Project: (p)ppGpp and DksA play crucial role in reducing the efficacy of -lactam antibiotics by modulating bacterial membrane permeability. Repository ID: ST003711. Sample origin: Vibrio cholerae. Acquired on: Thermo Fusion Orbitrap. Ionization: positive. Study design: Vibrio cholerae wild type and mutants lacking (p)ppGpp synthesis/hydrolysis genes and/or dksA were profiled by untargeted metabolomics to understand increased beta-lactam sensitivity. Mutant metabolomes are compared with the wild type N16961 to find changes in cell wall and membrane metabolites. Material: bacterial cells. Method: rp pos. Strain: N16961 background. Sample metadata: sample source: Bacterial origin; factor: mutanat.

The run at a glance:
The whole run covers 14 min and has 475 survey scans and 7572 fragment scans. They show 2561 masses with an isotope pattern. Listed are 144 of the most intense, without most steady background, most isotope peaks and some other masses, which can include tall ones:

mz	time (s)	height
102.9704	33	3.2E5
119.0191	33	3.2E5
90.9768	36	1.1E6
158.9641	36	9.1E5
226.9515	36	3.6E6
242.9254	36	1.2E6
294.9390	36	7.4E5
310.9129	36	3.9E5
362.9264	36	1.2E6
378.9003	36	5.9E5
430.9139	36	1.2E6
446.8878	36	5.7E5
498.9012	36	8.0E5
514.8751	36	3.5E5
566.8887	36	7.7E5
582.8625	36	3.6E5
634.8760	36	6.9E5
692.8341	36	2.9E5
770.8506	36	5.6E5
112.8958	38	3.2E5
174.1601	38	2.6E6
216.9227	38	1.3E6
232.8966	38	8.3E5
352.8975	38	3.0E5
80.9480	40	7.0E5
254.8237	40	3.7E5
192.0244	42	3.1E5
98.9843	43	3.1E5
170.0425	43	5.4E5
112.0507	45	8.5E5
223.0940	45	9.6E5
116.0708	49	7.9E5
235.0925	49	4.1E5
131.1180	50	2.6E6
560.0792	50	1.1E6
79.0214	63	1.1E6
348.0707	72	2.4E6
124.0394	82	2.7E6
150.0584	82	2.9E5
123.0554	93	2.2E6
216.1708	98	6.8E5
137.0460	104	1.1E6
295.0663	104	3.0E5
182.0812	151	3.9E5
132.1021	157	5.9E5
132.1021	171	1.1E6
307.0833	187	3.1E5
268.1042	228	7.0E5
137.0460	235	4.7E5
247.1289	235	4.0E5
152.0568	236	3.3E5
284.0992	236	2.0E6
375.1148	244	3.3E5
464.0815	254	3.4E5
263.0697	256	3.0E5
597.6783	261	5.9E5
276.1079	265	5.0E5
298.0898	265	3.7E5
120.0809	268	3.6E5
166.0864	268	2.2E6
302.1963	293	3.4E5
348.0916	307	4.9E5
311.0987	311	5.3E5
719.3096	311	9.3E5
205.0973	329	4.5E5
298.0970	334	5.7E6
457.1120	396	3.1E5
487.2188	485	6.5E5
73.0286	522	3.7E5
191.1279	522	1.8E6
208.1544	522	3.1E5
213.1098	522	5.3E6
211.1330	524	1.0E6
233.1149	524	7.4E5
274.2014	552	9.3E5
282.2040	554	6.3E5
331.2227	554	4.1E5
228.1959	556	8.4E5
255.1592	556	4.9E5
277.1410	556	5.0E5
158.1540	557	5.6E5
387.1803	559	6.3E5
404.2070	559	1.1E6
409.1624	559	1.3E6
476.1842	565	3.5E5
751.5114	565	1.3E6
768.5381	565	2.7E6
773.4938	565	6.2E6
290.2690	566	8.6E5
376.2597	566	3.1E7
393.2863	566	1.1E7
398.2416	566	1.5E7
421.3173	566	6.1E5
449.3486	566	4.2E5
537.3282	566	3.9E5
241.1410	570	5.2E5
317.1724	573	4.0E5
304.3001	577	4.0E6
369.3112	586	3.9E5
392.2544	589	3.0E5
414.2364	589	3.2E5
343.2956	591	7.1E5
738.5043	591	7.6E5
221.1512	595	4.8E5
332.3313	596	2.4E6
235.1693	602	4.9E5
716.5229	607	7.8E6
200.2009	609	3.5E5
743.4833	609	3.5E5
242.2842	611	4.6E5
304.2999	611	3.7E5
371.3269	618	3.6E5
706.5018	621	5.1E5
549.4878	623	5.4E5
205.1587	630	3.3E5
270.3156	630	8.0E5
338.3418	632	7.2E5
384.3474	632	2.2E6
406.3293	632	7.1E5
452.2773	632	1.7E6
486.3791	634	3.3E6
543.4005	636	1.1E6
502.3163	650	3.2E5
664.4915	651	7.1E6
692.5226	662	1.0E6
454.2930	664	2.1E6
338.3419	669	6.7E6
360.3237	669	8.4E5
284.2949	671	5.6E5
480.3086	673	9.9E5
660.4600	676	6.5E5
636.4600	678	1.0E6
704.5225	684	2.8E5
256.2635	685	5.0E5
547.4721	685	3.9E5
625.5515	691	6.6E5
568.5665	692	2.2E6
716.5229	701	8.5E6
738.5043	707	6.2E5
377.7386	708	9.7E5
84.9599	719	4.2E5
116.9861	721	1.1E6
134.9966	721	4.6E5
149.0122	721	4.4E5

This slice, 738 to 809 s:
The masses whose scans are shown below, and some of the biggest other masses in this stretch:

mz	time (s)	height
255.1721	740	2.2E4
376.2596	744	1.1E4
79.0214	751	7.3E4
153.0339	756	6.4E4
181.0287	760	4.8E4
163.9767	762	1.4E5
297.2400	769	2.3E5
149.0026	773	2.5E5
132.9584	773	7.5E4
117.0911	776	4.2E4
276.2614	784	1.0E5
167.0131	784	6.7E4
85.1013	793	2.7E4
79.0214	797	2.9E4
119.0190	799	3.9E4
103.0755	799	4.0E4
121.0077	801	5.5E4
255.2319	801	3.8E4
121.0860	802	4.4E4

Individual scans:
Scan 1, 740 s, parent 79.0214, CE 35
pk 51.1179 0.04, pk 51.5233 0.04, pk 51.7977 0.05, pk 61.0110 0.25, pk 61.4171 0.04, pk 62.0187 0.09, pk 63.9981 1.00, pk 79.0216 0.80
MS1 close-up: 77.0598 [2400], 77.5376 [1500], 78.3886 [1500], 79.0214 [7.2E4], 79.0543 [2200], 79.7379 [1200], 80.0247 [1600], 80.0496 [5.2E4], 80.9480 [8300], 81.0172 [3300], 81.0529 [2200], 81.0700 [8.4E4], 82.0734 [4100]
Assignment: Precursor loses H2O to 61.0110. C2H6OS, seen as [M+H]+; assigned to Dimethyl sulfoxide, C[S+](C)[O-]. (p = 0.90).
Ranked candidates for C2H6OS [M+H]+: 0.90 Dimethyl sulfoxide, C[S+](C)[O-] | 0.10 none of these

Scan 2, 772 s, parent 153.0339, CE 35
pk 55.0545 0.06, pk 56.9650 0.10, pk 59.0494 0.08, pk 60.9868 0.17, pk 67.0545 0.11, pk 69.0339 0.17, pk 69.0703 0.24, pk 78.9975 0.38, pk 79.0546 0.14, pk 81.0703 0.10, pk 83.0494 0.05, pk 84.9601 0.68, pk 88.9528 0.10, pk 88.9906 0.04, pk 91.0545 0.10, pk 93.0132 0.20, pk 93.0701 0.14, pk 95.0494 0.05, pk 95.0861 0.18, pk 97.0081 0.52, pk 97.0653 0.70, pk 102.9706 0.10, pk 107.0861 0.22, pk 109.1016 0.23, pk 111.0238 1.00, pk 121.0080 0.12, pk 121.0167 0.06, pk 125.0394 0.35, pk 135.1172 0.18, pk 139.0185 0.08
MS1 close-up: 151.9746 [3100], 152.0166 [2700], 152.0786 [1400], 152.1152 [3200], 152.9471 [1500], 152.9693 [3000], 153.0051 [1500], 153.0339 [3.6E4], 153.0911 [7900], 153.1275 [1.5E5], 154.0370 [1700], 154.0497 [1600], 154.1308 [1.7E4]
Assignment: Precursor loses CO to 125.0394, C2H2O to 111.0238. By mass alone: 91.0545 C7H7+, 79.0546 C6H7+, 59.0494 C3H7O+. No formula scored well. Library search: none. The spectrum may be mixed.

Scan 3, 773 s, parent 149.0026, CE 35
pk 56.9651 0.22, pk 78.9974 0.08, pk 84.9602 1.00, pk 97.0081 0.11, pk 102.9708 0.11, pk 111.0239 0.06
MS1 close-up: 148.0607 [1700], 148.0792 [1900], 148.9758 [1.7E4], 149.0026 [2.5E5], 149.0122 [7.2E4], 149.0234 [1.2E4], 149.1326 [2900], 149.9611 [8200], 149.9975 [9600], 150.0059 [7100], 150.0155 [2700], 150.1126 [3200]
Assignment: Probably not a sample metabolite as such: calcium adduct ion, CaC5H5N2O+. (p = 0.70)

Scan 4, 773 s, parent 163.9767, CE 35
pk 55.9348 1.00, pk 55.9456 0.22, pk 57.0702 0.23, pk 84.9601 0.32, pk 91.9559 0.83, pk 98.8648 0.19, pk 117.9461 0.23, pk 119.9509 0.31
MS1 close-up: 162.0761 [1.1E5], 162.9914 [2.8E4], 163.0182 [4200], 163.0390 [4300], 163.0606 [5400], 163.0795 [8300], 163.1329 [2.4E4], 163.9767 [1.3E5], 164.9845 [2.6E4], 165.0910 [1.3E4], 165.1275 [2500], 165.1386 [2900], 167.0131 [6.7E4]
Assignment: Reads as inorganic or metal-containing ion. (p = 0.80)

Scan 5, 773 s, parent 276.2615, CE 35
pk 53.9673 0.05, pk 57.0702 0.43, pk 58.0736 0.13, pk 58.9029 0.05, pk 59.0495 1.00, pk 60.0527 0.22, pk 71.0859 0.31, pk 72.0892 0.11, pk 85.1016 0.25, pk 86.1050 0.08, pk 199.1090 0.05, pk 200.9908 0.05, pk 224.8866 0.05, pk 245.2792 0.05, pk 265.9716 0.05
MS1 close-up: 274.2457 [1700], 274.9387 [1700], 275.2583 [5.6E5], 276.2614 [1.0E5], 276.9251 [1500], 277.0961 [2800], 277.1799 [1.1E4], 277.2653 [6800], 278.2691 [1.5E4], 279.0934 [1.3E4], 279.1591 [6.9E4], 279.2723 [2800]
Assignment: C16H35O3+; most likely C16H34O3 as [M+H]+. No structure assigned. The selected precursor is its M+1 isotope peak. (p = 0.92)

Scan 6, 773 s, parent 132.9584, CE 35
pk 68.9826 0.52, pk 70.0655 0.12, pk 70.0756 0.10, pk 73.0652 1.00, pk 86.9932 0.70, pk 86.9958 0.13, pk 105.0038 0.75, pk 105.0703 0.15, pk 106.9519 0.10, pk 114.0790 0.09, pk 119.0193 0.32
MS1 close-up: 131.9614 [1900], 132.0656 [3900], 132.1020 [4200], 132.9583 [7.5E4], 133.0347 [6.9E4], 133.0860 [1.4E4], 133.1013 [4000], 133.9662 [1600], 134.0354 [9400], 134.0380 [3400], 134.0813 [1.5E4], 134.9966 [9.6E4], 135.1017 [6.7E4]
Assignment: No formula scored well. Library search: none. The spectrum may be mixed.

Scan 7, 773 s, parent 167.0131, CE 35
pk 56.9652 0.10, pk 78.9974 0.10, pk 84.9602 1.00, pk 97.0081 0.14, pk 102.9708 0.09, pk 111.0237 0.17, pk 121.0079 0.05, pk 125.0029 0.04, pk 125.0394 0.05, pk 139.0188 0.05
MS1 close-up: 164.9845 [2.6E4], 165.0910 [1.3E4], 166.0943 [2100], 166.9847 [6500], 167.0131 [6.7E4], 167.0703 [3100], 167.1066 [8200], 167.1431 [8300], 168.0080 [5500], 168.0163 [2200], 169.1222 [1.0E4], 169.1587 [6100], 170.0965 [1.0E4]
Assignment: Probably not a sample metabolite as such: calcium adduct ion, CaC5H7N2O2+. (p = 0.70)

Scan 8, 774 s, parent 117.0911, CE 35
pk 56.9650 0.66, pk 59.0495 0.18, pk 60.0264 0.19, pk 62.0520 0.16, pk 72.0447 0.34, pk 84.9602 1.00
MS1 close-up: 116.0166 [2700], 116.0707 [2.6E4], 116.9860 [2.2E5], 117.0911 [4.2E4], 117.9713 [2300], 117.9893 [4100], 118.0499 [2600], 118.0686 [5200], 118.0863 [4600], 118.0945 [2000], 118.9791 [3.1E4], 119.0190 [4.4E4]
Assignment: C6H13O2+; most likely C6H12O2 as [M+H]+. No structure assigned. Some main peaks are unassigned, so the spectrum may be mixed. The spectrum may be mixed.

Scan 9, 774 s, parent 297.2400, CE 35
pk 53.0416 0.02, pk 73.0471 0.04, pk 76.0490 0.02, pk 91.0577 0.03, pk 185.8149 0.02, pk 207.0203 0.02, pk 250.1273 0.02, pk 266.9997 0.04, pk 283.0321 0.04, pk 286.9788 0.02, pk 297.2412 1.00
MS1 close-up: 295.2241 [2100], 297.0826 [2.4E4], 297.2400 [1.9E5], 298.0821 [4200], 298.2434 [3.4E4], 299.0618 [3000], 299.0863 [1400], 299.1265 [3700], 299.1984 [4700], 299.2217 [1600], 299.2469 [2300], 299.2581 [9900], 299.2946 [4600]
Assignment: Reads as siloxane background ion. A better scan would help confirm this. (p = 0.93)

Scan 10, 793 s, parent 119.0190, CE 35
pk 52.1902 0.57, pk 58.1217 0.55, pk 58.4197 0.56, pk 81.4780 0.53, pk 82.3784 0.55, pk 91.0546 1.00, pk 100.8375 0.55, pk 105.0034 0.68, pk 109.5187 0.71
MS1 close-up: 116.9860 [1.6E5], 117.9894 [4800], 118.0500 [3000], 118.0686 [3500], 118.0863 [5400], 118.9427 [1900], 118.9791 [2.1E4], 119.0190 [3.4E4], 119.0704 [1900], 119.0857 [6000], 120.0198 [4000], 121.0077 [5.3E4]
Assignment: Probably not a sample metabolite as such: magnesium adduct ion, MgC2H7O4+. A better scan would help confirm this. (p = 0.73) The spectrum may be mixed.

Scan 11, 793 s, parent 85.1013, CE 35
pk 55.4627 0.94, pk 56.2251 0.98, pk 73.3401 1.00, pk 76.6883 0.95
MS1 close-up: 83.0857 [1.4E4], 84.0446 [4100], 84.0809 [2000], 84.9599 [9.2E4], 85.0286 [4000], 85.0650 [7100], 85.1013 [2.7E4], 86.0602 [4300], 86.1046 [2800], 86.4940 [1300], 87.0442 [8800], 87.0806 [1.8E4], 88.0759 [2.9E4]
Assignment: Tentative composition C6H13+. A better scan would help confirm this. Some main peaks are unassigned, so the spectrum may be mixed. The spectrum may be mixed.

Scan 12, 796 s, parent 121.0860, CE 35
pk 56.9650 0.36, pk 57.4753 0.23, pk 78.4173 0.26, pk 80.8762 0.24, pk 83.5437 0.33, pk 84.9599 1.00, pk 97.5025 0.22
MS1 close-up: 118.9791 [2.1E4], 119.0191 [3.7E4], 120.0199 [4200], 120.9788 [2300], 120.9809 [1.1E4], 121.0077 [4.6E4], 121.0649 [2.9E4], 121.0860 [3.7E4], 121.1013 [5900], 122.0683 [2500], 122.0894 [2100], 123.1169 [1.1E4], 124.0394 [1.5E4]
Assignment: C5H13O3+; most likely C5H12O3 as [M+H]+. No structure assigned. Some main peaks are unassigned, so the spectrum may be mixed. The spectrum may be mixed.

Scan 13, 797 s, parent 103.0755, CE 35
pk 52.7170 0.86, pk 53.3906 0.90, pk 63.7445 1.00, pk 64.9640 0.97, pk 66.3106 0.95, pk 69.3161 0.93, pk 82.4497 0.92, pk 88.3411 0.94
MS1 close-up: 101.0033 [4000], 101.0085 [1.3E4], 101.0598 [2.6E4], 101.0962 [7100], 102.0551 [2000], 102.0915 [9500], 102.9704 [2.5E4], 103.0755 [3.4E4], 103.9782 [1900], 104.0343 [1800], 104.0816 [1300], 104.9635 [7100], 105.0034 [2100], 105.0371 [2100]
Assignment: Tentative composition C5H11O2+. A better scan would help confirm this. Some main peaks are unassigned, so the spectrum may be mixed.

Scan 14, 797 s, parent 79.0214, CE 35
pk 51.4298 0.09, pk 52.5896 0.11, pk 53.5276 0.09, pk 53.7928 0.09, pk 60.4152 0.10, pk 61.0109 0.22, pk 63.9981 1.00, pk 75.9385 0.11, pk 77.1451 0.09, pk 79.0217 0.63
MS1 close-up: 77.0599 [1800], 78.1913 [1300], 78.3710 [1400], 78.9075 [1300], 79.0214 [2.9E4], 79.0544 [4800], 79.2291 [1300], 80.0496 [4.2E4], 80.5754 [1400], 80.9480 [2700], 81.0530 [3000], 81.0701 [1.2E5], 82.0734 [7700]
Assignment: Precursor loses H2O to 61.0109. C2H7OS+; most likely C2H6OS as [M+H]+. No structure assigned. (p = 0.77).
Ranked candidates for C2H6OS [M+H]+: 0.41 Dimethyl sulfoxide, C[S+](C)[O-] | 0.10 2-Mercaptoethanol, OCCS | 0.06 1-sulfanylethanol, CC(O)S | 0.43 none of these

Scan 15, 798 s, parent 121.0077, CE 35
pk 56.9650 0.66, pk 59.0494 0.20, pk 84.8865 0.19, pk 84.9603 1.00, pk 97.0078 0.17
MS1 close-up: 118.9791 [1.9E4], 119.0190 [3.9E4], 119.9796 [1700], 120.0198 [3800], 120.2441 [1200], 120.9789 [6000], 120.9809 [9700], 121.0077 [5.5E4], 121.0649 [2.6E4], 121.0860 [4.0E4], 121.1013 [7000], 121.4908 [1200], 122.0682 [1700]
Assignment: Probably not a sample metabolite as such: calcium adduct ion, CaC4H5N2+. (p = 0.76) The spectrum may be mixed.

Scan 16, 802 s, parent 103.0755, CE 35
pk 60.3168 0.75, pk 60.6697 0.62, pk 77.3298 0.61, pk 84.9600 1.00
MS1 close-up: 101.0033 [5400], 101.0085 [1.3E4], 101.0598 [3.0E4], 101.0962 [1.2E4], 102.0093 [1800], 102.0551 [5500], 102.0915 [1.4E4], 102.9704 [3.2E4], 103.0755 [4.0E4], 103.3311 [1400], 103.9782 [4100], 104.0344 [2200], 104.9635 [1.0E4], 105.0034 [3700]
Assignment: Tentative composition C5H11O2+. A better scan would help confirm this. Some main peaks are unassigned, so the spectrum may be mixed.

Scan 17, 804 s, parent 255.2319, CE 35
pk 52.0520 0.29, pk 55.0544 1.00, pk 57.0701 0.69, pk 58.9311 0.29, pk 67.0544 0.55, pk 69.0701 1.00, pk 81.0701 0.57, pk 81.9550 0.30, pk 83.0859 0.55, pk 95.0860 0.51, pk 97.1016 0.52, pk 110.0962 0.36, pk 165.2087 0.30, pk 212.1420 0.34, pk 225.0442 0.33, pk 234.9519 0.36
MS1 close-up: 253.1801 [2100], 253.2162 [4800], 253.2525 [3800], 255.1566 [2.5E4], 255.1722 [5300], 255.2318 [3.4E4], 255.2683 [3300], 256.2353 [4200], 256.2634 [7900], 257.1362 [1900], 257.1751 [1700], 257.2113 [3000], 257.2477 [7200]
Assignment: C16H31O2+; most likely C16H30O2 as [M+H]+. No structure assigned. (p = 0.82) The spectrum may be mixed.

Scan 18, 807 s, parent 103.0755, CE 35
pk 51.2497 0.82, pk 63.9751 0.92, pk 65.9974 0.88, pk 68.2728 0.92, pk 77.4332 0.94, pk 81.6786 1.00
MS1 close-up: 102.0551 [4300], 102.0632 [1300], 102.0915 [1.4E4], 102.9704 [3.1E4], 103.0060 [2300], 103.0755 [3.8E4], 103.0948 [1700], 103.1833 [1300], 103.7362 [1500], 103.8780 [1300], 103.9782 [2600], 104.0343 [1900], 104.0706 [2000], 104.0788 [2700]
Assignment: The ion is C5H11O2+. A better scan would help confirm this. Some main peaks are unassigned, so the spectrum may be mixed.

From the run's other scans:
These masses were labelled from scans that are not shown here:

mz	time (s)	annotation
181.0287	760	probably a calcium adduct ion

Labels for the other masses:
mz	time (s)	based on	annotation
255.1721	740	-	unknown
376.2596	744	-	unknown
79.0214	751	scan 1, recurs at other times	Dimethyl sulfoxide, C2H6OS [M+H]+, usually a lab contaminant (perhaps background, or a peak's tail)
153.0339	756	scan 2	unknown
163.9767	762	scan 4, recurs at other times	probably an inorganic or metal-containing ion (perhaps background, or a peak's tail)
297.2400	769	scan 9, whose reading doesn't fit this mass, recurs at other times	unknown (perhaps background, or a peak's tail)
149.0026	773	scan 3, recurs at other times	probably a calcium adduct ion (perhaps background, or a peak's tail)
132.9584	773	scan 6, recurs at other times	unknown (perhaps background, or a peak's tail)
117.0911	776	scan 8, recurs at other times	probably C6H12O2 [M+H]+ (the spectrum may be mixed) (perhaps background, or a peak's tail)
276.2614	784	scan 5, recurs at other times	perhaps an isotope peak of C16H35O3+ (perhaps background, or a peak's tail)
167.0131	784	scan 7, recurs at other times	probably a calcium adduct ion (perhaps background, or a peak's tail)
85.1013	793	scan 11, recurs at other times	tentatively C6H13+ (the spectrum may be mixed) (perhaps background, or a peak's tail)
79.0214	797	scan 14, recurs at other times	probably C2H6OS [M+H]+ (perhaps background, or a peak's tail)
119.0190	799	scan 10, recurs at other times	probably a magnesium adduct ion (perhaps background, or a peak's tail)
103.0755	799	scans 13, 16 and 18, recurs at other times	tentatively C5H11O2+ (the spectrum may be mixed) (perhaps background, or a peak's tail)
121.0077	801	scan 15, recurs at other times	probably a calcium adduct ion (perhaps background, or a peak's tail)
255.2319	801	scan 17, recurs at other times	probably C16H30O2 [M+H]+ (the spectrum may be mixed) (perhaps background, or a peak's tail)
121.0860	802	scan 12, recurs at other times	probably C5H12O3 [M+H]+ (the spectrum may be mixed) (perhaps background, or a peak's tail)